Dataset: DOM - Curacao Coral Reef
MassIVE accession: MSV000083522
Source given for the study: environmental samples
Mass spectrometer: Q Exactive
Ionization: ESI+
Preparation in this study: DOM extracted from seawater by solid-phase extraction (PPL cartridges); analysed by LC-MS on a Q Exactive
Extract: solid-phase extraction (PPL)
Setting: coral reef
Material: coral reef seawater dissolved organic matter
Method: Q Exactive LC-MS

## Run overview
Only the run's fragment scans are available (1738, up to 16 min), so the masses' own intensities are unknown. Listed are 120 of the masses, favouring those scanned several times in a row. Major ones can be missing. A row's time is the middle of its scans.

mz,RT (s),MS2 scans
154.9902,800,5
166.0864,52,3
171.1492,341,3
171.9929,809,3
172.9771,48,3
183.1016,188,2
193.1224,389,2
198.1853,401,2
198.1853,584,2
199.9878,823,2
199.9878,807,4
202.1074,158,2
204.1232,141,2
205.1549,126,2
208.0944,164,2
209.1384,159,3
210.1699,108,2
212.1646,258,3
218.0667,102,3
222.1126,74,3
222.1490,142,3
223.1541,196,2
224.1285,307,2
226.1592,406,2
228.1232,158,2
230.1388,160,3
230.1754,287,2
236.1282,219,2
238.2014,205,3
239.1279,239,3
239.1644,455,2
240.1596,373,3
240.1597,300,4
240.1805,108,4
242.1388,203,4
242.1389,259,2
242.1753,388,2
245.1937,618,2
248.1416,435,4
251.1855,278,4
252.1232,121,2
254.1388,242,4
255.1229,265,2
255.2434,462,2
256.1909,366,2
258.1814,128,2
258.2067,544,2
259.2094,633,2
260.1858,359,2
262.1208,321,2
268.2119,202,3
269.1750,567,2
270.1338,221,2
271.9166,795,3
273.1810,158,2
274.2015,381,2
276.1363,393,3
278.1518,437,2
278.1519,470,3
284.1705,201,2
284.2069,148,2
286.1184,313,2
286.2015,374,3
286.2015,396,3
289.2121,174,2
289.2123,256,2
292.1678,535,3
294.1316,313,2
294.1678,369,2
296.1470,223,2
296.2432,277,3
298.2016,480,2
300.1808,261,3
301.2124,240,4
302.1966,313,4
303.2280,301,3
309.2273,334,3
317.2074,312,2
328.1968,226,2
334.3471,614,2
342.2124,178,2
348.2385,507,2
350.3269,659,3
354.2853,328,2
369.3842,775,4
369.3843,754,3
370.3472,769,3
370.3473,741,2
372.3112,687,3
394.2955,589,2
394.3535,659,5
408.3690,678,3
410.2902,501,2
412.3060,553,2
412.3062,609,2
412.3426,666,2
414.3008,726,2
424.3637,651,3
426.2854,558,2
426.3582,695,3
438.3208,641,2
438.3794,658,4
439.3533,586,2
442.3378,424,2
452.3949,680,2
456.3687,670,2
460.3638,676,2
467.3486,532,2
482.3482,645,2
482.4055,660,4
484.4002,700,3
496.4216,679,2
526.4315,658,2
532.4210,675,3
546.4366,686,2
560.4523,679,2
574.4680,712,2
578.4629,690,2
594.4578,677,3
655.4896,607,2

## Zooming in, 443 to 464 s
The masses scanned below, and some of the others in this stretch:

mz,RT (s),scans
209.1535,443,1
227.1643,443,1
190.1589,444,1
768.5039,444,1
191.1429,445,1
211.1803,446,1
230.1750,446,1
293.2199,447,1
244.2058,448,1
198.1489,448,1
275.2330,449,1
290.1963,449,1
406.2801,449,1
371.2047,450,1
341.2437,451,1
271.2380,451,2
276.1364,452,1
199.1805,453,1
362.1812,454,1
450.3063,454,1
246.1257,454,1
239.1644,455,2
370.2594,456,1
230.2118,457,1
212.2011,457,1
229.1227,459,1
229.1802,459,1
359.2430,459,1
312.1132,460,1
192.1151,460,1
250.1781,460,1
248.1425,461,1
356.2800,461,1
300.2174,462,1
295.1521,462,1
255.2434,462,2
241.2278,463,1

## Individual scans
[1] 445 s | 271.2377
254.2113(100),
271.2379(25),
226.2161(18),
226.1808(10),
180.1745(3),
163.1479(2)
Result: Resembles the [M+H-H2O]+ spectrum of 3-hydroxylauroyl propane-1,3-diamine (CCCCCCCCCC(O)CC(=O)NCCCN, m/z 255.2431); the precursor differs by +O. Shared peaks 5, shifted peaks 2. Ion formula C15H31N2O2+. The scaffold is a hypothesis.
Peak formulas, by exact mass: 271.2379: C15H31N2O2+ precursor; 254.2113: C15H28NO2+ loss of NH3; 226.1808: C13H24NO2+ loss of C2H7N; 163.1479: C12H19+

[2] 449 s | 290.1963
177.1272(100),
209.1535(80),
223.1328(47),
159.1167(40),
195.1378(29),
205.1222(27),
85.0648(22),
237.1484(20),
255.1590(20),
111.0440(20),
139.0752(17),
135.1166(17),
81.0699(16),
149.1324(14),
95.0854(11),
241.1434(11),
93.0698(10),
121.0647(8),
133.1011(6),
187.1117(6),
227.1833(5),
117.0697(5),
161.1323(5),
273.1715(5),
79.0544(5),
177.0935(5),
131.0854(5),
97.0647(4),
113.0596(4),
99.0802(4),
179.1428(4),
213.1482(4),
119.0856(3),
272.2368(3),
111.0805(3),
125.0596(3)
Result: Ion formula C14H28NO5+; adduct and structure open.
Peak formulas, by exact mass: 255.1590: C14H23O4+ loss of H2O + NH3; 241.1434: C13H21O4+; 237.1484: C14H21O3+ loss of 2 H2O + NH3; 223.1328: C13H19O3+; 209.1535: C13H21O2+; 205.1222: C13H17O2+; 195.1378: C12H19O2+; 187.1117: C13H15O+; 177.1272: C12H17O+; 161.1323: C12H17+; 159.1167: C12H15+; 149.1324: C11H17+; 139.0752: C8H11O2+; 135.1166: C10H15+; 133.1011: C10H13+; 131.0854: C10H11+; 121.0647: C8H9O+; 117.0697: C9H9+; 113.0596: C6H9O2+; 111.0440: C6H7O2+; 97.0647: C6H9O+; 95.0854: C7H11+; 93.0698: C7H9+; 85.0648: C5H9O+; 81.0699: C6H9+; 79.0544: C6H7+

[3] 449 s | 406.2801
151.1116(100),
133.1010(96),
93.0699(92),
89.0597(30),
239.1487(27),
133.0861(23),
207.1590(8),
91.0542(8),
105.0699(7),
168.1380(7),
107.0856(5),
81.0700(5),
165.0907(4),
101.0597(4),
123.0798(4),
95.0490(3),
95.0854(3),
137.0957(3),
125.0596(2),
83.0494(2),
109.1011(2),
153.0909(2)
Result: Ion C20H40NO7+, likely [M+NH4]+ of C20H36O7; structure open.
Peak formulas, by exact mass: 239.1487: C10H23O6+; 207.1590: C10H23O4+; 168.1380: C10H18NO+; 165.0907: C10H13O2+; 151.1116: C10H15O+; 133.1010: C10H13+; 133.0861: C6H13O3+; 107.0856: C8H11+; 105.0699: C8H9+; 93.0699: C7H9+; 91.0542: C7H7+; 89.0597: C4H9O2+; 81.0700: C6H9+

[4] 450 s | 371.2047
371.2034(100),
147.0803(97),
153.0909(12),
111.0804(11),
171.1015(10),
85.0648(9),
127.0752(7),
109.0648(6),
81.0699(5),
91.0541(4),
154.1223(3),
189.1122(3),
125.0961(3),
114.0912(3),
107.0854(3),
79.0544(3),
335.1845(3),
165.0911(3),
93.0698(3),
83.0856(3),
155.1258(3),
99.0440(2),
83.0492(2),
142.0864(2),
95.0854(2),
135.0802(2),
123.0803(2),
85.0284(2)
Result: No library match. Ranked ion formulas (unconfirmed): C17H32NaO7+, score 0.10. By mass alone: 171.1015 C9H15O3+, 127.0752 C7H11O2+, 111.0804 C7H11O+, 109.0648 C7H9O+, 85.0648 C5H9O+.

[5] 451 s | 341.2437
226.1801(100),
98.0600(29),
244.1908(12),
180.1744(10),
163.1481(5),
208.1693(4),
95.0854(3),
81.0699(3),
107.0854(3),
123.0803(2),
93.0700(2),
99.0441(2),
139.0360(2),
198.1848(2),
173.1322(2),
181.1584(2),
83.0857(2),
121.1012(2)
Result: Ion C18H33N2O4+, likely [M+H]+ of C18H32N2O4; structure open.
Peak formulas, by exact mass: 244.1908: C13H26NO3+ loss of C5H7NO; 226.1801: C13H24NO2+; 208.1693: C13H22NO+; 180.1744: C12H22N+; 163.1481: C12H19+; 98.0600: C5H8NO+

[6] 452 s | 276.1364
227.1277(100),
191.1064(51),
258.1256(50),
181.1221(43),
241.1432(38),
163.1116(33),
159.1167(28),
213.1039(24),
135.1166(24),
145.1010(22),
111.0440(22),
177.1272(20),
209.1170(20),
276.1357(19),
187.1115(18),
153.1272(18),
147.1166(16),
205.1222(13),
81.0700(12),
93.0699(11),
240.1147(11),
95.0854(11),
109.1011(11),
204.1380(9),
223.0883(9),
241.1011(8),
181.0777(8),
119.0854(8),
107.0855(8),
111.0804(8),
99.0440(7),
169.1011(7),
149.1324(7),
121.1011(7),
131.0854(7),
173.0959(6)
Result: Best formula C12H22NO4P as [M+H]+; not identified further.
Peak formulas, by exact mass: 276.1357: C12H23NO4P+ precursor; 258.1256: C12H21NO3P+ loss of H2O; 177.1272: C12H17O+; 173.0959: C12H13O+; 163.1116: C11H15O+; 153.1272: C10H17O+; 149.1324: C11H17+; 147.1166: C11H15+; 145.1010: C11H13+; 135.1166: C10H15+; 131.0854: C10H11+; 119.0854: C9H11+; 111.0804: C7H11O+; 109.1011: C8H13+; 107.0855: C8H11+; 95.0854: C7H11+; 93.0699: C7H9+; 81.0700: C6H9+

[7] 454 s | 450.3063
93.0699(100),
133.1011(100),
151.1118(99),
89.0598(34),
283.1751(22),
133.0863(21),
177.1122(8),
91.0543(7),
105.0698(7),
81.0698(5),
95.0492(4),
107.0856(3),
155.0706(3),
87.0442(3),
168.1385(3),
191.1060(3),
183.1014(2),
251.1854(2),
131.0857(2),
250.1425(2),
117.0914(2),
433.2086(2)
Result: Ion C22H44NO8+, likely [M+NH4]+ of C22H40O8; structure open.
Peak formulas, by exact mass: 283.1751: C12H27O7+; 177.1122: C8H17O4+; 151.1118: C10H15O+; 133.1011: C10H13+; 133.0863: C6H13O3+; 105.0698: C8H9+; 93.0699: C7H9+; 91.0543: C7H7+; 89.0598: C4H9O2+; 81.0698: C6H9+

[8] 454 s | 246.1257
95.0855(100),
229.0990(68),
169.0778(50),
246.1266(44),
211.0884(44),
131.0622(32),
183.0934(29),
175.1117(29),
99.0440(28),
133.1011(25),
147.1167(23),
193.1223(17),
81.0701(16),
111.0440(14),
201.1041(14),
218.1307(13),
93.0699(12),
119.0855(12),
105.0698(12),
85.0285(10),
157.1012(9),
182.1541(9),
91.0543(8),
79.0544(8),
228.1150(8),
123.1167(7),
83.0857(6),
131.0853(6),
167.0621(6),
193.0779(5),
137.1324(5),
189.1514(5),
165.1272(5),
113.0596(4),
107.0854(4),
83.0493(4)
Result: Tentative composition C12H21ClNO2+.
Peak formulas, by exact mass: 246.1266: C12H21ClNO2+ precursor; 229.0990: C12H18ClO2+ loss of NH3; 228.1150: C12H19ClNO+ loss of H2O; 218.1307: C11H21ClNO+ loss of CO; 211.0884: C12H16ClO+ loss of H2O + NH3; 201.1041: C11H18ClO+ loss of CH3NO; 193.0779: C12H14Cl+ loss of 2 H2O + NH3; 183.0934: C11H16Cl+ loss of CH5NO2; 182.1541: C11H20NO+ loss of CHClO; 169.0778: C10H14Cl+ loss of C2H7NO2; 167.0621: C10H12Cl+; 165.1272: C11H17O+ loss of CH4ClNO; 147.1167: C11H15+; 137.1324: C10H17+; 133.1011: C10H13+; 131.0853: C10H11+; 131.0622: C7H12Cl+; 123.1167: C9H15+; 119.0855: C9H11+; 111.0440: C6H7O2+; 105.0698: C8H9+; 99.0440: C5H7O2+; 95.0855: C7H11+; 93.0699: C7H9+; 91.0543: C7H7+; 85.0285: C4H5O2+; 83.0857: C6H11+; 81.0701: C6H9+; 79.0544: C6H7+

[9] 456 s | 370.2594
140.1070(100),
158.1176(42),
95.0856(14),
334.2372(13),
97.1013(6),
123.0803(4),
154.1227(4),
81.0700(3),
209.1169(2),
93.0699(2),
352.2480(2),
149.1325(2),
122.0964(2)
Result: Ion formula C20H36NO5+; adduct and structure open.
Peak formulas, by exact mass: 334.2372: C20H32NO3+ loss of 2 H2O; 158.1176: C8H16NO2+; 140.1070: C8H14NO+; 97.1013: C7H13+; 95.0856: C7H11+

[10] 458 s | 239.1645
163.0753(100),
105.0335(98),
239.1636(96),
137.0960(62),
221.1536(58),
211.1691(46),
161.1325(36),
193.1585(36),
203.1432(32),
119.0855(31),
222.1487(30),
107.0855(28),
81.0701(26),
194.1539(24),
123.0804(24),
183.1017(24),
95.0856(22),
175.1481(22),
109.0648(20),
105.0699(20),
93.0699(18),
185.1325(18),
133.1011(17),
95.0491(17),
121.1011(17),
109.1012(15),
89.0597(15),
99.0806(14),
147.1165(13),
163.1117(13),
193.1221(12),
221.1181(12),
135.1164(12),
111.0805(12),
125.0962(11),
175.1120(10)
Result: Ion C14H23O3+, likely [M+H]+ of C14H22O3; structure open.
Peak formulas, by exact mass: 239.1636: C14H23O3+ precursor; 221.1536: C14H21O2+ loss of H2O; 211.1691: C13H23O2+ loss of CO; 203.1432: C14H19O+ loss of 2 H2O; 193.1585: C13H21O+ loss of CH2O2; 193.1221: C12H17O2+ loss of C2H6O; 185.1325: C14H17+ loss of 3 H2O; 183.1017: C10H15O3+ loss of C4H8; 175.1481: C13H19+ loss of CH2O2 + H2O; 175.1120: C12H15O+; 163.1117: C11H15O+ loss of C3H8O2; 161.1325: C12H17+ loss of C2H6O3; 147.1165: C11H15+ loss of C3H8O3; 137.0960: C9H13O+; 135.1164: C10H15+; 133.1011: C10H13+; 125.0962: C8H13O+; 123.0804: C8H11O+; 119.0855: C9H11+; 111.0805: C7H11O+; 109.1012: C8H13+; 109.0648: C7H9O+; 107.0855: C8H11+; 105.0699: C8H9+; 105.0335: C7H5O+; 99.0806: C6H11O+; 95.0856: C7H11+; 95.0491: C6H7O+; 93.0699: C7H9+; 81.0701: C6H9+

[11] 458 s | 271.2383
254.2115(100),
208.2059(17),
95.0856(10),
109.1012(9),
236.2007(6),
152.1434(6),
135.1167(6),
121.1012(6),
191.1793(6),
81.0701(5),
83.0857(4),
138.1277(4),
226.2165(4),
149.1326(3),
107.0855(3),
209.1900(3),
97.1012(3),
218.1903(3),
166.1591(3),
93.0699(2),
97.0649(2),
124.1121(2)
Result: [M+H]+ of C15H30N2O2; a weak lead is pentadecanediamide, NC(=O)CCCCCCCCCCCCCC(N)=O or something close to it.
Peak formulas, by exact mass: 254.2115: C15H28NO2+ loss of NH3; 236.2007: C15H26NO+ loss of H2O + NH3; 208.2059: C14H26N+ loss of CH5NO2; 191.1793: C14H23+; 152.1434: C10H18N+; 135.1167: C10H15+; 109.1012: C8H13+; 95.0856: C7H11+; 83.0857: C6H11+; 81.0701: C6H9+
Candidates for C15H30N2O2 [M+H]+, with the chance of each: pentadecanediamide, NC(=O)CCCCCCCCCCCCCC(N)=O (0.39); not listed (0.61)

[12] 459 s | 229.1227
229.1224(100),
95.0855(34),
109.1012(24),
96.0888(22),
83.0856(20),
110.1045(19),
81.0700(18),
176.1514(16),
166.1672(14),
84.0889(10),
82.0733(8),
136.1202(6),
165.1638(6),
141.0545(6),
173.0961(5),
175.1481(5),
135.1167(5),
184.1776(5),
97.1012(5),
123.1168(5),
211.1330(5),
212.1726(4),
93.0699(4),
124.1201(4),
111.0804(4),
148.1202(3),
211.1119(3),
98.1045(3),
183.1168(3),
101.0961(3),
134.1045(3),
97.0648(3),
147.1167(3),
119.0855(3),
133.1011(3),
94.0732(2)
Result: Ion C15H17O2+, likely [M+H]+ of C15H16O2; structure open.

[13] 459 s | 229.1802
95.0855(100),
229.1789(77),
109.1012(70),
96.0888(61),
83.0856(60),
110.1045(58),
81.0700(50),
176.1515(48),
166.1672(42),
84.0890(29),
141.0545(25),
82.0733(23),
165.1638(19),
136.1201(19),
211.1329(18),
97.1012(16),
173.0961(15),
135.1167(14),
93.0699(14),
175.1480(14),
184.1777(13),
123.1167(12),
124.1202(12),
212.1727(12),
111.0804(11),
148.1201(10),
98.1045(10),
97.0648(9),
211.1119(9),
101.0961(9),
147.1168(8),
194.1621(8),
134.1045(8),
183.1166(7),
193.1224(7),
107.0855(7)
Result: Ion formula C13H25O3+; adduct and structure open.
Peak formulas, by exact mass: 229.1789: C13H25O3+ precursor; 175.1480: C13H19+ loss of 3 H2O; 165.1638: C12H21+ loss of CH2O2 + H2O; 147.1168: C11H15+; 135.1167: C10H15+; 123.1167: C9H15+; 111.0804: C7H11O+; 109.1012: C8H13+; 107.0855: C8H11+; 101.0961: C6H13O+; 97.1012: C7H13+; 97.0648: C6H9O+; 95.0855: C7H11+; 93.0699: C7H9+; 83.0856: C6H11+; 81.0700: C6H9+
Candidates for C13H24O3 [M+H]+, with the chance of each: 12-keto tridecanoic acid, CC(=O)CCCCCCCCCCC(=O)O (0.38); not listed (0.62)

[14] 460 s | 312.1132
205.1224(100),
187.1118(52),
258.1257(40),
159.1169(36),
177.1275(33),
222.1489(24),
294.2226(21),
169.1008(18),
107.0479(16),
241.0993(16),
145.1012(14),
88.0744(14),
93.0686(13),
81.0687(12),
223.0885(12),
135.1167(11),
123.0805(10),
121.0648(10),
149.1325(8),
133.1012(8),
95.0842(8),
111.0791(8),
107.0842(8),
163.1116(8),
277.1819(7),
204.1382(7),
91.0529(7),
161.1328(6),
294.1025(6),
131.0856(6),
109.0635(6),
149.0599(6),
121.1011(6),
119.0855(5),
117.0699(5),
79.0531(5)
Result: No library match. No formula scored well. By mass alone: 169.1008 C13H13+, 159.1169 C12H15+, 145.1012 C11H13+, 133.1012 C10H13+, 131.0856 C10H11+, 121.0648 C8H9O+, 119.0855 C9H11+, 117.0699 C9H9+.

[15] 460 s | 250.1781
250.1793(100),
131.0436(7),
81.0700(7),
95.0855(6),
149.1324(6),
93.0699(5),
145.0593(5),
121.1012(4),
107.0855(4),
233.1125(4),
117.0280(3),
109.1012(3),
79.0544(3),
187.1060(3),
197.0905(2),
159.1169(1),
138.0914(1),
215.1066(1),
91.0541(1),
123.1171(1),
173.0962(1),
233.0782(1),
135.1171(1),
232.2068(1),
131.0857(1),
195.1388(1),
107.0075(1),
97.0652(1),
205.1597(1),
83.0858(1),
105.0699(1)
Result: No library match. No formula scored well. By mass alone: 123.1171 C9H15+, 109.1012 C8H13+, 97.0652 C6H9O+, 95.0855 C7H11+, 91.0541 C7H7+, 83.0858 C6H11+, 81.0700 C6H9+.

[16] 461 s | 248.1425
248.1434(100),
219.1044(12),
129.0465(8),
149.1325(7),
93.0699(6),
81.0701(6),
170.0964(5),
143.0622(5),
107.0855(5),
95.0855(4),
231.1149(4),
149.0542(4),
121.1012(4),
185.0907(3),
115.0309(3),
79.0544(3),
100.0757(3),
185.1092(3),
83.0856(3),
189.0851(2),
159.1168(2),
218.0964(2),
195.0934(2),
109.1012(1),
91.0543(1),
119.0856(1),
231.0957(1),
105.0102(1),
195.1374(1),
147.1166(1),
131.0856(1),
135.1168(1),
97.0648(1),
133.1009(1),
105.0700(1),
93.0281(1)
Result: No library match. No formula scored well. Neutral losses: NH3 to 231.1149, C6H6 to 170.0964. By mass alone: 170.0964 C12H12N+, 159.1168 C12H15+, 147.1166 C11H15+, 133.1009 C10H13+, 131.0856 C10H11+, 119.0856 C9H11+, 109.1012 C8H13+, 107.0855 C8H11+, 105.0700 C8H9+, 100.0757 C5H10NO+, 97.0648 C6H9O+, 95.0855 C7H11+, 93.0699 C7H9+, 91.0543 C7H7+, 83.0856 C6H11+, 81.0701 C6H9+, 79.0544 C6H7+.

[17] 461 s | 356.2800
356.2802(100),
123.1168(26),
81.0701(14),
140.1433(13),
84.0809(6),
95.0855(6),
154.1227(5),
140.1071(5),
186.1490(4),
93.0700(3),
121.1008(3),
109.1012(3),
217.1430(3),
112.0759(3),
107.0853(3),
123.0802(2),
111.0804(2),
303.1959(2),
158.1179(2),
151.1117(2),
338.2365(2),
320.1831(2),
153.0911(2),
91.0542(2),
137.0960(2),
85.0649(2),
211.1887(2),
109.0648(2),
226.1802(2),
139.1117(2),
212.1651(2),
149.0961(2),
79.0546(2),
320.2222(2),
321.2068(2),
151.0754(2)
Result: Ion formula C20H38NO4+; adduct and structure open.
Peak formulas, by exact mass: 356.2802: C20H38NO4+ precursor; 226.1802: C13H24NO2+; 217.1430: C11H21O4+; 212.1651: C12H22NO2+; 186.1490: C10H20NO2+; 158.1179: C8H16NO2+; 154.1227: C9H16NO+; 153.0911: C9H13O2+; 151.1117: C10H15O+; 151.0754: C9H11O2+; 149.0961: C10H13O+; 140.1433: C9H18N+; 140.1071: C8H14NO+; 139.1117: C9H15O+; 137.0960: C9H13O+; 123.1168: C9H15+; 123.0802: C8H11O+; 112.0759: C6H10NO+; 111.0804: C7H11O+; 109.1012: C8H13+; 109.0648: C7H9O+; 107.0853: C8H11+; 95.0855: C7H11+; 93.0700: C7H9+; 91.0542: C7H7+; 85.0649: C5H9O+; 84.0809: C5H10N+; 81.0701: C6H9+; 79.0546: C6H7+

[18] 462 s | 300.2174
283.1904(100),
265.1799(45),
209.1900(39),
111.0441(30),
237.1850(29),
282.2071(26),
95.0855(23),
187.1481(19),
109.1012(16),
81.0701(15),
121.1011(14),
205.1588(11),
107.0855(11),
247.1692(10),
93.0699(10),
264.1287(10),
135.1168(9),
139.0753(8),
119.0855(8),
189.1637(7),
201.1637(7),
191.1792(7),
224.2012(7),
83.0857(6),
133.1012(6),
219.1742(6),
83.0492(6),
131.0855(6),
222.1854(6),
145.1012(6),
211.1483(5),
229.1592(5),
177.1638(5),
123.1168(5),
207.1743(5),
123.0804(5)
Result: Ion formula C16H30NO4+; adduct and structure open.
Peak formulas, by exact mass: 283.1904: C16H27O4+ loss of NH3; 282.2071: C16H28NO3+ loss of H2O; 265.1799: C16H25O3+ loss of H2O + NH3; 247.1692: C16H23O2+ loss of 2 H2O + NH3; 237.1850: C15H25O2+ loss of CH5NO2; 229.1592: C16H21O+; 224.2012: C14H26NO+ loss of C2H4O3; 222.1854: C14H24NO+ loss of C2H6O3; 219.1742: C15H23O+; 211.1483: C16H19+; 209.1900: C14H25O+ loss of C2H5NO3; 207.1743: C14H23O+ loss of C2H7NO3; 205.1588: C14H21O+; 201.1637: C15H21+; 191.1792: C14H23+; 189.1637: C14H21+; 187.1481: C14H19+; 177.1638: C13H21+; 145.1012: C11H13+; 139.0753: C8H11O2+; 135.1168: C10H15+; 133.1012: C10H13+; 131.0855: C10H11+; 123.1168: C9H15+; 123.0804: C8H11O+; 119.0855: C9H11+; 111.0441: C6H7O2+; 109.1012: C8H13+; 107.0855: C8H11+; 95.0855: C7H11+; 93.0699: C7H9+; 83.0857: C6H11+; 83.0492: C5H7O+; 81.0701: C6H9+

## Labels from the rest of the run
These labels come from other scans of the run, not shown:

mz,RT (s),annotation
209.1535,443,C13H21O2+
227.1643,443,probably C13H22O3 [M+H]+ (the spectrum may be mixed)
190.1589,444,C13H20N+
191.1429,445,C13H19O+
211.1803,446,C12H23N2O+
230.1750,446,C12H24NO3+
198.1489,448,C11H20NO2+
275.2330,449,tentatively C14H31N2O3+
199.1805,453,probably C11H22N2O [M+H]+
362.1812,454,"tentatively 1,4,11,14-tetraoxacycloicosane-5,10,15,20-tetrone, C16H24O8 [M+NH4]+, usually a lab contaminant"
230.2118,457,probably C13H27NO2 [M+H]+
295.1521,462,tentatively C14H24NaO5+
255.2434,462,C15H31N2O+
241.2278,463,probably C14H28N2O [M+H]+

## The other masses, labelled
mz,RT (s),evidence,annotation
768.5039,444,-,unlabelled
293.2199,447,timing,probably [M+Na]+ of the molecule that gives 271.2380 (tentatively pentadecanediamide or an isomer)
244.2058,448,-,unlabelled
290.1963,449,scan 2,C14H28NO5+
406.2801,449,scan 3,probably C20H36O7 [M+NH4]+
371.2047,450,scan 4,unlabelled
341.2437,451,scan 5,probably C18H32N2O4 [M+H]+
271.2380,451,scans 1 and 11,"tentatively pentadecanediamide or an isomer, C15H30N2O2 [M+H]+"
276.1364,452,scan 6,probably C12H22NO4P [M+H]+
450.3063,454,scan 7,probably C22H40O8 [M+NH4]+
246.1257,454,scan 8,tentatively C12H21ClNO2+
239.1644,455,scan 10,probably C14H22O3 [M+H]+
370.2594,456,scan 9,C20H36NO5+
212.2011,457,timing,probably [M+H-H2O]+ of the molecule that gives 230.2118 (C13H27NO2)
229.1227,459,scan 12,probably C15H16O2 [M+H]+
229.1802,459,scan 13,C13H25O3+
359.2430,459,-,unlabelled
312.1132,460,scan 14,unlabelled
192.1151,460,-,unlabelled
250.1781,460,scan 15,unlabelled
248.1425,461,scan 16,unlabelled
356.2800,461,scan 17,C20H38NO4+
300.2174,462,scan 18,C16H30NO4+

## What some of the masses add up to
- At 451 s, 2 masses probably come from one molecule, tentatively pentadecanediamide or an isomer (C15H30N2O2): 271.2380 [M+H]+ and 293.2199 [M+Na]+.
- At 457 s, 2 masses probably come from one molecule, C13H27NO2: 230.2118 [M+H]+ and 212.2011 [M+H-H2O]+.